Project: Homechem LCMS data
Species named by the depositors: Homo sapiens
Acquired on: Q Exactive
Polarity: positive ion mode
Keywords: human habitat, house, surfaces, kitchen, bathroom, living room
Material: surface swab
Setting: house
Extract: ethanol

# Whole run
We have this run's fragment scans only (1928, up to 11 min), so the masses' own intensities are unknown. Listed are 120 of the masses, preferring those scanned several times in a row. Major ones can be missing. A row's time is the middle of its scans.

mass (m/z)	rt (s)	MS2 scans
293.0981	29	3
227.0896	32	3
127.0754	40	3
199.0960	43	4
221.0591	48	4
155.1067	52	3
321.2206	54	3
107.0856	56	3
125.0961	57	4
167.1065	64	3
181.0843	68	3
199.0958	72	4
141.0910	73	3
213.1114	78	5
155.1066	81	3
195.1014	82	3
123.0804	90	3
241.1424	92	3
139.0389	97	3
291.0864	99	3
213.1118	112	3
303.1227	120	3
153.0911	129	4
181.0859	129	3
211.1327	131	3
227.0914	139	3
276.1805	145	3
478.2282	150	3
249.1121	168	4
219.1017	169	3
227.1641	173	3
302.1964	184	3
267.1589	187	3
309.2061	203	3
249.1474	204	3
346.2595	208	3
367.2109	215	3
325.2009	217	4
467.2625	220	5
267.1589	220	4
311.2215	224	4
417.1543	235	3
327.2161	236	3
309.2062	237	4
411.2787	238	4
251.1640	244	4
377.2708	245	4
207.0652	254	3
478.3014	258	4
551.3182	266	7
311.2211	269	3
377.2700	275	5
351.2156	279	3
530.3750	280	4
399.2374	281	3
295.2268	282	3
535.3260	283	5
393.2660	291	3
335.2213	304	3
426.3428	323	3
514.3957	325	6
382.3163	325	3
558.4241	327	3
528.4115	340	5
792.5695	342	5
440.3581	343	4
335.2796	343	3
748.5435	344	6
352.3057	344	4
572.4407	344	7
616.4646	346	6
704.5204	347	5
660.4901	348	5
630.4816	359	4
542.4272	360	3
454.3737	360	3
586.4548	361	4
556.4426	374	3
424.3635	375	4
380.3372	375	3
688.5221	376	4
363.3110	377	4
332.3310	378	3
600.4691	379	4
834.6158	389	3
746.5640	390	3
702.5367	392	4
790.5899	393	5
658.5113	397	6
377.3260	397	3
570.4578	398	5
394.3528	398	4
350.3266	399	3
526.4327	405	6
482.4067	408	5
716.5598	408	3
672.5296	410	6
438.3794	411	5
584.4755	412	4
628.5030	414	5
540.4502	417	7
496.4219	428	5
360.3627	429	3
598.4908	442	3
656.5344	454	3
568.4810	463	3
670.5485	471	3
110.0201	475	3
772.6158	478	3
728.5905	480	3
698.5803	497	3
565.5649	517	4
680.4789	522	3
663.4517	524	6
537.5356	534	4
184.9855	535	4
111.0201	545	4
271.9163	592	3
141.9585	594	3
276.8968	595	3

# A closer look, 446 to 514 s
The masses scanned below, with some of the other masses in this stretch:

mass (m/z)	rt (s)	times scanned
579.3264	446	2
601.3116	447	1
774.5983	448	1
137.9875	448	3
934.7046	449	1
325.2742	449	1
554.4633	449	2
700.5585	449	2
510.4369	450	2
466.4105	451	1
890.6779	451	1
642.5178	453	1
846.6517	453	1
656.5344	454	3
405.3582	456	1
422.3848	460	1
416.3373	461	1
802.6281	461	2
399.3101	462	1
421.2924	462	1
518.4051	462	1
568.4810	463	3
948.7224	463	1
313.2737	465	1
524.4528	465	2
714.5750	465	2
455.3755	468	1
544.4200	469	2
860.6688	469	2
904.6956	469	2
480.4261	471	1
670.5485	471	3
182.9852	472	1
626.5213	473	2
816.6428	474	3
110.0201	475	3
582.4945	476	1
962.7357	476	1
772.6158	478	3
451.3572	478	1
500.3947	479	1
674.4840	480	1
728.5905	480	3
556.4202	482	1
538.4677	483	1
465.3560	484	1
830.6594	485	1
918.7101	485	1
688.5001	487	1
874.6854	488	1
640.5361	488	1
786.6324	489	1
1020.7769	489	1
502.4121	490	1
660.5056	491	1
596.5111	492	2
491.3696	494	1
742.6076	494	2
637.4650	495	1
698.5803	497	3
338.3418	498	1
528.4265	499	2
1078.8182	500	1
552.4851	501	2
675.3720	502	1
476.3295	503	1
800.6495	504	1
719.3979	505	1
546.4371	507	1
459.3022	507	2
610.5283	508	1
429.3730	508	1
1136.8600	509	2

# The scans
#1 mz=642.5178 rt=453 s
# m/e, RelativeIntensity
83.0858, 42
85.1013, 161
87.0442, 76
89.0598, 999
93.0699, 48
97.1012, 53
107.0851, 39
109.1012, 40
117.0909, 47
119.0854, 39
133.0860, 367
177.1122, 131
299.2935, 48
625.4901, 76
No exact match. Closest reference: Polidocanol, CCCCCCCCCCCCOCCOCCOCCOCCOCCOCCOCCOCCOCCO ([M+NH4]+ 600.4681), shifted by +42.0470 (+C3H6). Formula C33H68O10, [M+NH4]+. The link is tentative.

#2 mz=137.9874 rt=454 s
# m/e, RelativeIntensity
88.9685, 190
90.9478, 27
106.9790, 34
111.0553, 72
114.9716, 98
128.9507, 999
Likely inorganic or metal-containing ion. Estimated probability 0.80.

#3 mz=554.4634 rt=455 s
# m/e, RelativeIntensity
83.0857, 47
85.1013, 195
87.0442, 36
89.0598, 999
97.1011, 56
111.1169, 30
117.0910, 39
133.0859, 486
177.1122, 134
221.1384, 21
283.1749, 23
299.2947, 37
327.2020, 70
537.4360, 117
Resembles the [M+NH4]+ spectrum of Polidocanol (CCCCCCCCCCCCOCCOCCOCCOCCOCCOCCOCCOCCOCCO, m/z 600.4681); the precursor differs by -CH2O2. That gives C29H60O8 ([M+NH4]+). The link is tentative.

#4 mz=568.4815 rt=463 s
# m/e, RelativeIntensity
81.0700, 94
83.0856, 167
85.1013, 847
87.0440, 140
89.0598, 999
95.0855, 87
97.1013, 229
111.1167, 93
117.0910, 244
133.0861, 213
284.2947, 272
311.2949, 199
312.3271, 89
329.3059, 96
Composition C30H66NO8+; not identified further. Estimated probability 0.99. Class: Organooxygen compounds.

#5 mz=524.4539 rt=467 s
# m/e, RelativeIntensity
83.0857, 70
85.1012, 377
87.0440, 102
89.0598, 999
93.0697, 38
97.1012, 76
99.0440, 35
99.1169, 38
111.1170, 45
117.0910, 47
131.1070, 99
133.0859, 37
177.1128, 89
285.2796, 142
Ion C28H62NO7+, likely [M+NH4]+ of C28H58O7; structure open. Estimated probability 0.96. Class: Organooxygen compounds.

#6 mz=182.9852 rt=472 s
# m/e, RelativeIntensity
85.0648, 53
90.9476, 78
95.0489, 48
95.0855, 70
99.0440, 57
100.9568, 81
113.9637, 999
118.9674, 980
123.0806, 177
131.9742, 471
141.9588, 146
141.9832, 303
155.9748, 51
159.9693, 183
Likely inorganic or metal-containing ion. Estimated probability 0.80.

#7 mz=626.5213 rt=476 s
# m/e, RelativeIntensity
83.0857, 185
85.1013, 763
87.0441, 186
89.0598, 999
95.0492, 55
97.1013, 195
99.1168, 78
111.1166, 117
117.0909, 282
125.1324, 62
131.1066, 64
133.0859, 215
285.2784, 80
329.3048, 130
Ion C33H72NO9+, likely [M+NH4]+ of C33H68O9; structure open. Estimated probability 0.99. Class: Organooxygen compounds.

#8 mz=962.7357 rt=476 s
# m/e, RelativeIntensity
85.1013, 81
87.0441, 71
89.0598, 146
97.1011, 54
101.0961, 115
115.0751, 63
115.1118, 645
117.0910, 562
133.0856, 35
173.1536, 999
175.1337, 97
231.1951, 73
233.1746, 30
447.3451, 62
Best ion formula, uncertain: C49H104NO16+. Estimated probability 0.50.
Ranked candidates for C49H100O16 [M+NH4]+: CCCCOCC(C)OCC(C)OCC(C)OCC(C)OCC(C)OCC(C)OCC(C)OCC(C)OCC(C)OCC(C)OCC(C)OCC(C)OCC(C)OCC(C)OCC(C)O (in silico) 0.13; other 0.87

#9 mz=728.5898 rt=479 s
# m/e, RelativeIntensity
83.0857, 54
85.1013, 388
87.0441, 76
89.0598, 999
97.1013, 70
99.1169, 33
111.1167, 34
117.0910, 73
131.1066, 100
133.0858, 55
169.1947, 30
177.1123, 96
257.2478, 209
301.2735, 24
Tentatively CCCCCCCCCCCCOCC(C)OCC(C)OCC(C)OCC(C)OCC(C)OCC(C)OCCOCCOCCOCCO or a related isomer (C38H78O11, [M+NH4]+). Estimated probability 0.52. Class: Organooxygen compounds.

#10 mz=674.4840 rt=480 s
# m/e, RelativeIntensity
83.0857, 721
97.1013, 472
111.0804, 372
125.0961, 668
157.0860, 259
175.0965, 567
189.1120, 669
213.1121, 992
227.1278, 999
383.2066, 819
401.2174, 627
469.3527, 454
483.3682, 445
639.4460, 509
Precursor loses H2O + NH3 to 639.4460. Best ion formula, uncertain: C36H68NO10+.

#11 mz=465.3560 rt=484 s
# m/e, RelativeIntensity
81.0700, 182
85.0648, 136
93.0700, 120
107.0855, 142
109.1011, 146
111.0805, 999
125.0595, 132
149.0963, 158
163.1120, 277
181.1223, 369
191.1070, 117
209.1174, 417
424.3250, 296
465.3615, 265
Best ion formula, uncertain: C28H49O5+. A better scan would help confirm this. Estimated probability 0.78.

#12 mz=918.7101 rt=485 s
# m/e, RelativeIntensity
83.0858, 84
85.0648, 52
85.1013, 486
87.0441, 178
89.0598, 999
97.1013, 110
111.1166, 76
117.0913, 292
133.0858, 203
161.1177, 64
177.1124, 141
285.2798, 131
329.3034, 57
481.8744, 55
Fragments with one fitting formula: 133.0858 C6H13O3+, 117.0913 C6H13O2+, 89.0598 C4H9O2+, 87.0441 C4H7O2+, 85.1013 C6H13+. Formula: undetermined. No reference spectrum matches.

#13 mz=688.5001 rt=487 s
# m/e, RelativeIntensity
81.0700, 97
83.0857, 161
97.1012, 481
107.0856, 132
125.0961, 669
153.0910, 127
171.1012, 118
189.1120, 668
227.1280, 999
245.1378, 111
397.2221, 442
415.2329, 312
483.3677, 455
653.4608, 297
Best ion formula, uncertain: C37H70NO10+.

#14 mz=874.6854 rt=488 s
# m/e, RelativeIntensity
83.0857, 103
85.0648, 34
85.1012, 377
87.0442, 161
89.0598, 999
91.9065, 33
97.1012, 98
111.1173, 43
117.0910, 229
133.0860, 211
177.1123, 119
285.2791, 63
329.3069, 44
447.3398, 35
Ion C45H96NO14+, likely [M+NH4]+ of C45H92O14; structure open. Estimated probability 0.81. Class: Organooxygen compounds.
Ranked candidates for C45H92O14 [M+NH4]+: CCCCCCCCCCCCCCOCCOCCOCCOCC(C)OCC(C)OCC(C)OCC(C)OCC(C)OCCOCCOCCOCCOCCO (in silico) 0.09; CCCCCCCCCCCCCCOCCOCCOCC(C)OCC(C)OCC(C)OCC(C)OCC(C)OCCOCCOCCOCCOCCOCCO (in silico) 0.03; other 0.88

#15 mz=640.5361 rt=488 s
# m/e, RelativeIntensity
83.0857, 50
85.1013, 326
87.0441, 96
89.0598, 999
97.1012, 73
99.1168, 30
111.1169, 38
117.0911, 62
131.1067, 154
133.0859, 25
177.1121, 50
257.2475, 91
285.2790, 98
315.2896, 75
Ion C34H74NO9+, likely [M+NH4]+ of C34H70O9; structure open. Estimated probability 0.97. Class: Organooxygen compounds.
Ranked candidates for C34H70O9 [M+NH4]+: CCCCCCCCCCCCOCC(C)OCC(C)OCC(C)OCC(C)OCC(C)OCC(C)OCCOCCO 0.10; other 0.90

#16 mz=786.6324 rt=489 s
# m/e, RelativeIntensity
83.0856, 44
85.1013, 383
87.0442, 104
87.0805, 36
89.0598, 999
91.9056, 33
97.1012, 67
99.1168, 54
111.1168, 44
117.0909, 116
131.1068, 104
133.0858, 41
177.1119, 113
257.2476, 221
Tentatively CCCCCCCCCCCCCCOCC(C)OCC(C)OCC(C)OCC(C)OCC(C)OCCOCCOCCOCCOCCOCCO or a related isomer (C41H84O12, [M+NH4]+). Estimated probability 0.51. Class: Organooxygen compounds.
Ranked candidates for C41H84O12 [M+NH4]+: CCCCCCCCCCCCCCOCC(C)OCC(C)OCC(C)OCC(C)OCC(C)OCCOCCOCCOCCOCCOCCO 0.12; other 0.88

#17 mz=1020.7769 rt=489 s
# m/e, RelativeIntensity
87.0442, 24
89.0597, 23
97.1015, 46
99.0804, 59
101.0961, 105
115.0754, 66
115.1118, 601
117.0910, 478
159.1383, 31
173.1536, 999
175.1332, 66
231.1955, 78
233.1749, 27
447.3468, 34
Best ion formula, uncertain: C52H110NO17+. Estimated probability 0.64.
Ranked candidates for C52H106O17 [M+NH4]+: CCCCOCC(C)OCC(C)OCC(C)OCC(C)OCC(C)OCC(C)OCC(C)OCC(C)OCC(C)OCC(C)OCC(C)OCC(C)OCC(C)OCC(C)OCC(C)OCC(C)O 0.48; other 0.52

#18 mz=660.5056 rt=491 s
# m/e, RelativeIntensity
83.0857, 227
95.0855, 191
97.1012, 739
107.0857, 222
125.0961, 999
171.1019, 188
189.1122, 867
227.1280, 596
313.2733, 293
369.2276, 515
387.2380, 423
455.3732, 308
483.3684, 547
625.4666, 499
Best ion formula, uncertain: C36H70NO9+.

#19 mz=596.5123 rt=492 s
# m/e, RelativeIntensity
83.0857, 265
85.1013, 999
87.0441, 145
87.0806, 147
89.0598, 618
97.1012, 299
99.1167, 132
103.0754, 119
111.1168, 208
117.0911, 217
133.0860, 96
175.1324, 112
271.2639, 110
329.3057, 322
Tentatively CCCCCCCCCCCCCCCOCC(C)OCC(C)OCC(C)OCCOCCOCCOCCO or a related isomer (C32H66O8, [M+NH4]+). Estimated probability 0.51. Class: Organooxygen compounds.

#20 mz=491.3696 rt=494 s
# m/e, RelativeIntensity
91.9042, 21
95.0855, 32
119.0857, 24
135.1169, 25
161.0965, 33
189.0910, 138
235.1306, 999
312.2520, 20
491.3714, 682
Best ion formula, uncertain: C28H52NaO5+. A better scan would help confirm this. Estimated probability 0.71.

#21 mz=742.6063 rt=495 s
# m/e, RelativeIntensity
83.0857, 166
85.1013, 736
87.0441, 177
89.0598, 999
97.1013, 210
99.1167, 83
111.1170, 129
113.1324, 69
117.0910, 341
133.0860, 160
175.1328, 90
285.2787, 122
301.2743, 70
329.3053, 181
Ion C39H84NO11+, likely [M+NH4]+ of C39H80O11; structure open. Estimated probability 0.87. Class: Organooxygen compounds.

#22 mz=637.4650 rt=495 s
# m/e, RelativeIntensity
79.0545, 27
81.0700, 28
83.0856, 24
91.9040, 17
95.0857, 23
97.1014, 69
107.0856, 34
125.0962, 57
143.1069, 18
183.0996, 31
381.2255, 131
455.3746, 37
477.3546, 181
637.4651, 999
Best ion formula, uncertain: C35H66NaO8+.

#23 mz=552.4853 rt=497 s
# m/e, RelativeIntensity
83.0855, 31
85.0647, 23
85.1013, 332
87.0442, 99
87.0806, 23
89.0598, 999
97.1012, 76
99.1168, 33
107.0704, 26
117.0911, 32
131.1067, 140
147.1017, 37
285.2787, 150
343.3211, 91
Ion C30H66NO7+, likely [M+NH4]+ of C30H62O7; structure open. Estimated probability 0.95. Class: Organooxygen compounds.
Ranked candidates for C30H62O7 [M+NH4]+: CCCCCCCCCCCCCCOCC(C)OCC(C)OCC(C)OCC(C)OCCOCCO 0.07; CCCCCCCCCCCCCCOCCOCCOCC(C)OCC(C)OCC(C)OCC(C)O (in silico) 0.04; other 0.89

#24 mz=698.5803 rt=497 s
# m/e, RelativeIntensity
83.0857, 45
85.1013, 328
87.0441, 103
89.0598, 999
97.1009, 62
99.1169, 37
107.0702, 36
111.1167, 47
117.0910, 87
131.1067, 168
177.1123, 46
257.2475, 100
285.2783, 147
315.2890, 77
Ion C37H80NO10+, likely [M+NH4]+ of C37H76O10; structure open. Estimated probability 0.82. Class: Organooxygen compounds.
Ranked candidates for C37H76O10 [M+NH4]+: CCCCCCCCCCCCCCOCC(C)OCC(C)OCC(C)OCC(C)OCC(C)OCCOCCOCCOCCO 0.10; other 0.90

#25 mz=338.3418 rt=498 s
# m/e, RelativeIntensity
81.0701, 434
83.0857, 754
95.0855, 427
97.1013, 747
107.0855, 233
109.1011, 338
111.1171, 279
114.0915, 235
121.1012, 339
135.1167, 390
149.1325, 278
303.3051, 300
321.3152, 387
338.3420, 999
Precursor loses NH3 to 321.3152, H2O + NH3 to 303.3051. Ion C22H44NO+, likely [M+H]+ of C22H43NO; structure open. Estimated probability 0.98. Class: Fatty Acyls.

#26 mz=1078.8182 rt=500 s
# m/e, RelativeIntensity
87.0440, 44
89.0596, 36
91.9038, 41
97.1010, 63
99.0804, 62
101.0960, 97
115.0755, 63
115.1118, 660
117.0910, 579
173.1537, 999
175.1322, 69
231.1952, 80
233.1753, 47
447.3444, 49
Fragments with one fitting formula: 173.1537 C10H21O2+, 117.0910 C6H13O2+, 115.1118 C7H15O+, 115.0755 C6H11O2+, 101.0960 C6H13O+. Formula: undetermined. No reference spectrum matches.

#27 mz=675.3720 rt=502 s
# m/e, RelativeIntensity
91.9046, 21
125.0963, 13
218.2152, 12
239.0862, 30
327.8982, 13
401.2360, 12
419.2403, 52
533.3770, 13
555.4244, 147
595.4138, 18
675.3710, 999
Precursor loses SO3 to 595.4138. Fragments with one fitting formula: 125.0963 C8H13O+. Formula: undetermined. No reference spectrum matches.

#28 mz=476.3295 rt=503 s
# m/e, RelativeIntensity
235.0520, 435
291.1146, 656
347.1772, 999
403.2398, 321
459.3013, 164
[M+NH4]+ of C28H43O3P; best candidate, uncertain: bis(2,4-ditert-butylphenyl) hydrogen phosphite, CC(C)(C)c1ccc(OP(O)Oc2ccc(C(C)(C)C)cc2C(C)(C)C)c(C(C)(C)C)c1. Estimated probability 0.57. Class: Benzene and substituted derivatives.
Ranked candidates for C28H43O3P [M+NH4]+: bis(2,4-ditert-butylphenyl) hydrogen phosphite, CC(C)(C)c1ccc(OP(O)Oc2ccc(C(C)(C)C)cc2C(C)(C)C)c(C(C)(C)C)c1 0.57; other 0.43

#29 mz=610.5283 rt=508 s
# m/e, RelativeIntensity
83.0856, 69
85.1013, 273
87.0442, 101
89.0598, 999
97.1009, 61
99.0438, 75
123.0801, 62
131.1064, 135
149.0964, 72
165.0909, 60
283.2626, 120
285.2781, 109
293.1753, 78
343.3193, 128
Best ion formula, uncertain: C33H72NO8+. Estimated probability 0.66.
Ranked candidates for C33H68O8 [M+NH4]+: CCCCCCCCCCCCCCOCC(C)OCC(C)OCC(C)OCC(C)OCC(C)OCCOCCO 0.11; CCCCCCCCCCCCCCOCCOCCOC(C)COC(C)COC(C)COC(C)COC(C)CO (in silico) 0.03; other 0.86

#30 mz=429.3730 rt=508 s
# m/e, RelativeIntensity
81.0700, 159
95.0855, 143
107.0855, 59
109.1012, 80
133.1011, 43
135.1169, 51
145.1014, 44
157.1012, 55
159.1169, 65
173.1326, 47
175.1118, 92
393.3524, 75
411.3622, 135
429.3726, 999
Precursor loses H2O to 411.3622, 2 H2O to 393.3524. Tentatively CCC(CCC(C)C1CCC2C3C(=O)C=C4CC(O)CCC4(C)C3CCC12C)C(C)C or a related isomer (C29H48O2, [M+H]+). Estimated probability 0.50. Class: Steroids and steroid derivatives.
Ranked candidates for C29H48O2 [M+H]+: CCC(CCC(C)C1CCC2C3C(=O)C=C4CC(O)CCC4(C)C3CCC12C)C(C)C 0.24; 6alpha-hydroxystigmast-4-en-3-one, CCC(CCC(C)C1CCC2C3CC(O)C4=CC(=O)CCC4(C)C3CCC12C)C(C)C 0.10; CCC(CCC(C)C1CCC2C3C(C=O)=C4CC(O)CCC4(C)C3CCC12C)C(C)C 0.05; other 0.61

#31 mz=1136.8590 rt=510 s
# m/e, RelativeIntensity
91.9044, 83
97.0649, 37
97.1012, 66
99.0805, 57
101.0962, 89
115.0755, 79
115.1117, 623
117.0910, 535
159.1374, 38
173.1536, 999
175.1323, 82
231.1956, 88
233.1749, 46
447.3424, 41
Fragments with one fitting formula: 173.1536 C10H21O2+, 117.0910 C6H13O2+, 115.1117 C7H15O+, 115.0755 C6H11O2+, 101.0962 C6H13O+. Formula: undetermined. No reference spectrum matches.

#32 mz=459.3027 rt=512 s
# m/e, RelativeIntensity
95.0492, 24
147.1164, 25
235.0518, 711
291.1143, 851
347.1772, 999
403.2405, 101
Appears at about the same time as scan 28, and the two masses fit one molecule, C28H43O3P, as [M+NH4]+ there and [M+H]+ here. That would make the ion C28H44O3P+.
Ranked candidates for C28H43O3P [M+H]+: bis(2,4-ditert-butylphenyl) hydrogen phosphite, CC(C)(C)c1ccc(OP(O)Oc2ccc(C(C)(C)C)cc2C(C)(C)C)c(C(C)(C)C)c1 0.49; bis(3,5-ditert-butylphenyl) hydrogen phosphite, CC(C)(C)c1cc(OP(O)Oc2cc(C(C)(C)C)cc(C(C)(C)C)c2)cc(C(C)(C)C)c1 0.03; bis(3,4-ditert-butylphenyl) hydrogen phosphite, CC(C)(C)c1ccc(OP(O)Oc2ccc(C(C)(C)C)c(C(C)(C)C)c2)cc1C(C)(C)C 0.03; other 0.45

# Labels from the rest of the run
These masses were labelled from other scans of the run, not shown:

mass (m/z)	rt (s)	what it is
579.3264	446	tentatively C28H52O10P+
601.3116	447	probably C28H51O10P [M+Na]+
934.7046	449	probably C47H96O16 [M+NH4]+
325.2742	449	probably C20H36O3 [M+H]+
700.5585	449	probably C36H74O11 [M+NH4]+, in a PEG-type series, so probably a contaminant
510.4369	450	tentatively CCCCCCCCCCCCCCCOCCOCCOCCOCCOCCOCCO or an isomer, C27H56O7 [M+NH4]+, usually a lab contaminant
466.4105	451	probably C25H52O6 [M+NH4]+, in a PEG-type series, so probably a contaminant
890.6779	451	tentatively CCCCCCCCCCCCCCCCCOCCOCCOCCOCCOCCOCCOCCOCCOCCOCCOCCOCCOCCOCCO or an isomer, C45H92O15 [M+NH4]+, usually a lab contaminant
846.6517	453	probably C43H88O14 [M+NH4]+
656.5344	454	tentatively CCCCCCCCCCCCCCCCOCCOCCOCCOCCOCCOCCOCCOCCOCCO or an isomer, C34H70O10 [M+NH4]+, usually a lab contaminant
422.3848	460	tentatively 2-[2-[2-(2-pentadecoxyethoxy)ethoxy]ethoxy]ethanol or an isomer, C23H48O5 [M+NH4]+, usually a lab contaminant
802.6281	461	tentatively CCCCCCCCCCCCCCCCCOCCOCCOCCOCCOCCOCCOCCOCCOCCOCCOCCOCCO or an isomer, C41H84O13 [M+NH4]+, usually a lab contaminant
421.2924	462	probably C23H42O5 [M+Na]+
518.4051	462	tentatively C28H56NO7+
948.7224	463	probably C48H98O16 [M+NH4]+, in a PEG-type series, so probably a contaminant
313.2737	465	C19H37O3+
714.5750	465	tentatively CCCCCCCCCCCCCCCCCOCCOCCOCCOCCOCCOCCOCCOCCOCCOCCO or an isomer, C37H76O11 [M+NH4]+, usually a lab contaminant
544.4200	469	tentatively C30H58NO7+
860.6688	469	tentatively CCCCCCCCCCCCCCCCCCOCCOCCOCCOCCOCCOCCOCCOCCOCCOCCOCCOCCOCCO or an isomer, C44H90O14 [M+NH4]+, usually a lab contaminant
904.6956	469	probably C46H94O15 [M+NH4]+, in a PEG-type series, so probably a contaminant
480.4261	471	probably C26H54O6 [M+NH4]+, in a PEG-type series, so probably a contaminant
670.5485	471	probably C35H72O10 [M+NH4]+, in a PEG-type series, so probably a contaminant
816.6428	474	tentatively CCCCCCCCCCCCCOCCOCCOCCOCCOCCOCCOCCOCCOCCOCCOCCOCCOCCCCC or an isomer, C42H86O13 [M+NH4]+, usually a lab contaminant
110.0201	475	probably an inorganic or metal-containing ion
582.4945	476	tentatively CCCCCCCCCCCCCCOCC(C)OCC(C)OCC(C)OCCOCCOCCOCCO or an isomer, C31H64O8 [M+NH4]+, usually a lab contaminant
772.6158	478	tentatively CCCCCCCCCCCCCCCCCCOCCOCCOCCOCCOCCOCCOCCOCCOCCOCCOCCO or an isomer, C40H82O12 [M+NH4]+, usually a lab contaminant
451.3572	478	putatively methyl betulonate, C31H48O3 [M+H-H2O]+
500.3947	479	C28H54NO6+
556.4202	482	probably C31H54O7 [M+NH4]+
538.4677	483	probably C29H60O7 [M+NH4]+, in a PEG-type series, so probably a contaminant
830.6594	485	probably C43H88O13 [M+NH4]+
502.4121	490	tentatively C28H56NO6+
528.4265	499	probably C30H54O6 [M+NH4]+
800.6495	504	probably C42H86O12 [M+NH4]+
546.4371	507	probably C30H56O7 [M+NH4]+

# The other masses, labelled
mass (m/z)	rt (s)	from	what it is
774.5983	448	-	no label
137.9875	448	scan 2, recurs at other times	probably an inorganic or metal-containing ion (perhaps background, or a peak's tail)
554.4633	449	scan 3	probably C29H60O8 [M+NH4]+, in a PEG-type series, so probably a contaminant
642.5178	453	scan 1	probably C33H68O10 [M+NH4]+, in a PEG-type series, so probably a contaminant
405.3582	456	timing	probably [M+H]+ of the molecule that gives 422.3848 (C23H48O5), usually a lab contaminant
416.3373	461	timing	probably [M+NH4]+ of the molecule that gives 421.2924 (C23H42O5)
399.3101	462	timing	probably [M+H]+ of the molecule that gives 421.2924 (C23H42O5)
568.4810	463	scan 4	C30H66NO8+, in a PEG-type series, so probably a contaminant
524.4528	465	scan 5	probably C28H58O7 [M+NH4]+, in a PEG-type series, so probably a contaminant
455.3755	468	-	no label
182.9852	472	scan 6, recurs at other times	probably an inorganic or metal-containing ion (perhaps background, or a peak's tail)
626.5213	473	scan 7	probably C33H68O9 [M+NH4]+, in a PEG-type series, so probably a contaminant
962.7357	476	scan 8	tentatively C49H104NO16+
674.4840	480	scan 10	tentatively C36H68NO10+
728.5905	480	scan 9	tentatively CCCCCCCCCCCCOCC(C)OCC(C)OCC(C)OCC(C)OCC(C)OCC(C)OCCOCCOCCOCCO or an isomer, C38H78O11 [M+NH4]+, usually a lab contaminant
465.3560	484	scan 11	tentatively C28H49O5+
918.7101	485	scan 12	no label
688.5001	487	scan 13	tentatively C37H70NO10+
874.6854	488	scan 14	probably C45H92O14 [M+NH4]+
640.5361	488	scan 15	probably C34H70O9 [M+NH4]+, in a PEG-type series, so probably a contaminant
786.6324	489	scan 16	tentatively CCCCCCCCCCCCCCOCC(C)OCC(C)OCC(C)OCC(C)OCC(C)OCCOCCOCCOCCOCCOCCO or an isomer, C41H84O12 [M+NH4]+, usually a lab contaminant
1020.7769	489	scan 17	tentatively C52H110NO17+
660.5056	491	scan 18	tentatively C36H70NO9+
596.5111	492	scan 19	tentatively CCCCCCCCCCCCCCCOCC(C)OCC(C)OCC(C)OCCOCCOCCOCCO or an isomer, C32H66O8 [M+NH4]+, usually a lab contaminant
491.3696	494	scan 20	tentatively C28H52NaO5+
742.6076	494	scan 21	probably C39H80O11 [M+NH4]+
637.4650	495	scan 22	tentatively C35H66NaO8+
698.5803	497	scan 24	probably C37H76O10 [M+NH4]+
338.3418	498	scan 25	probably C22H43NO [M+H]+
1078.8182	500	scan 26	no label
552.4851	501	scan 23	probably C30H62O7 [M+NH4]+, in a PEG-type series, so probably a contaminant
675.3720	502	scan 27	no label
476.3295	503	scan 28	tentatively bis(2,4-ditert-butylphenyl) hydrogen phosphite, C28H43O3P [M+NH4]+, usually a lab contaminant
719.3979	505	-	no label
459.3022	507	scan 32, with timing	probably [M+H]+ of the molecule that gives 476.3295 (C28H43O3P), usually a lab contaminant
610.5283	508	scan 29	tentatively C33H72NO8+
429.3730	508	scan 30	tentatively CCC(CCC(C)C1CCC2C3C(=O)C=C4CC(O)CCC4(C)C3CCC12C)C(C)C or an isomer, C29H48O2 [M+H]+
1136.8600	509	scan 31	no label

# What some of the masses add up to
- At 460 s, 2 masses probably come from one molecule, tentatively 2-[2-[2-(2-pentadecoxyethoxy)ethoxy]ethoxy]ethanol or an isomer (C23H48O5), usually a lab contaminant: 422.3848 [M+NH4]+ and 405.3582 [M+H]+.
- At 462 s, 3 masses probably come from one molecule, C23H42O5: 421.2924 [M+Na]+, 399.3101 [M+H]+ and 416.3373 [M+NH4]+.
- At 503 s, 2 masses probably come from one molecule, tentatively bis(2,4-ditert-butylphenyl) hydrogen phosphite (C28H43O3P), usually a lab contaminant: 476.3295 [M+NH4]+ and 459.3022 [M+H]+.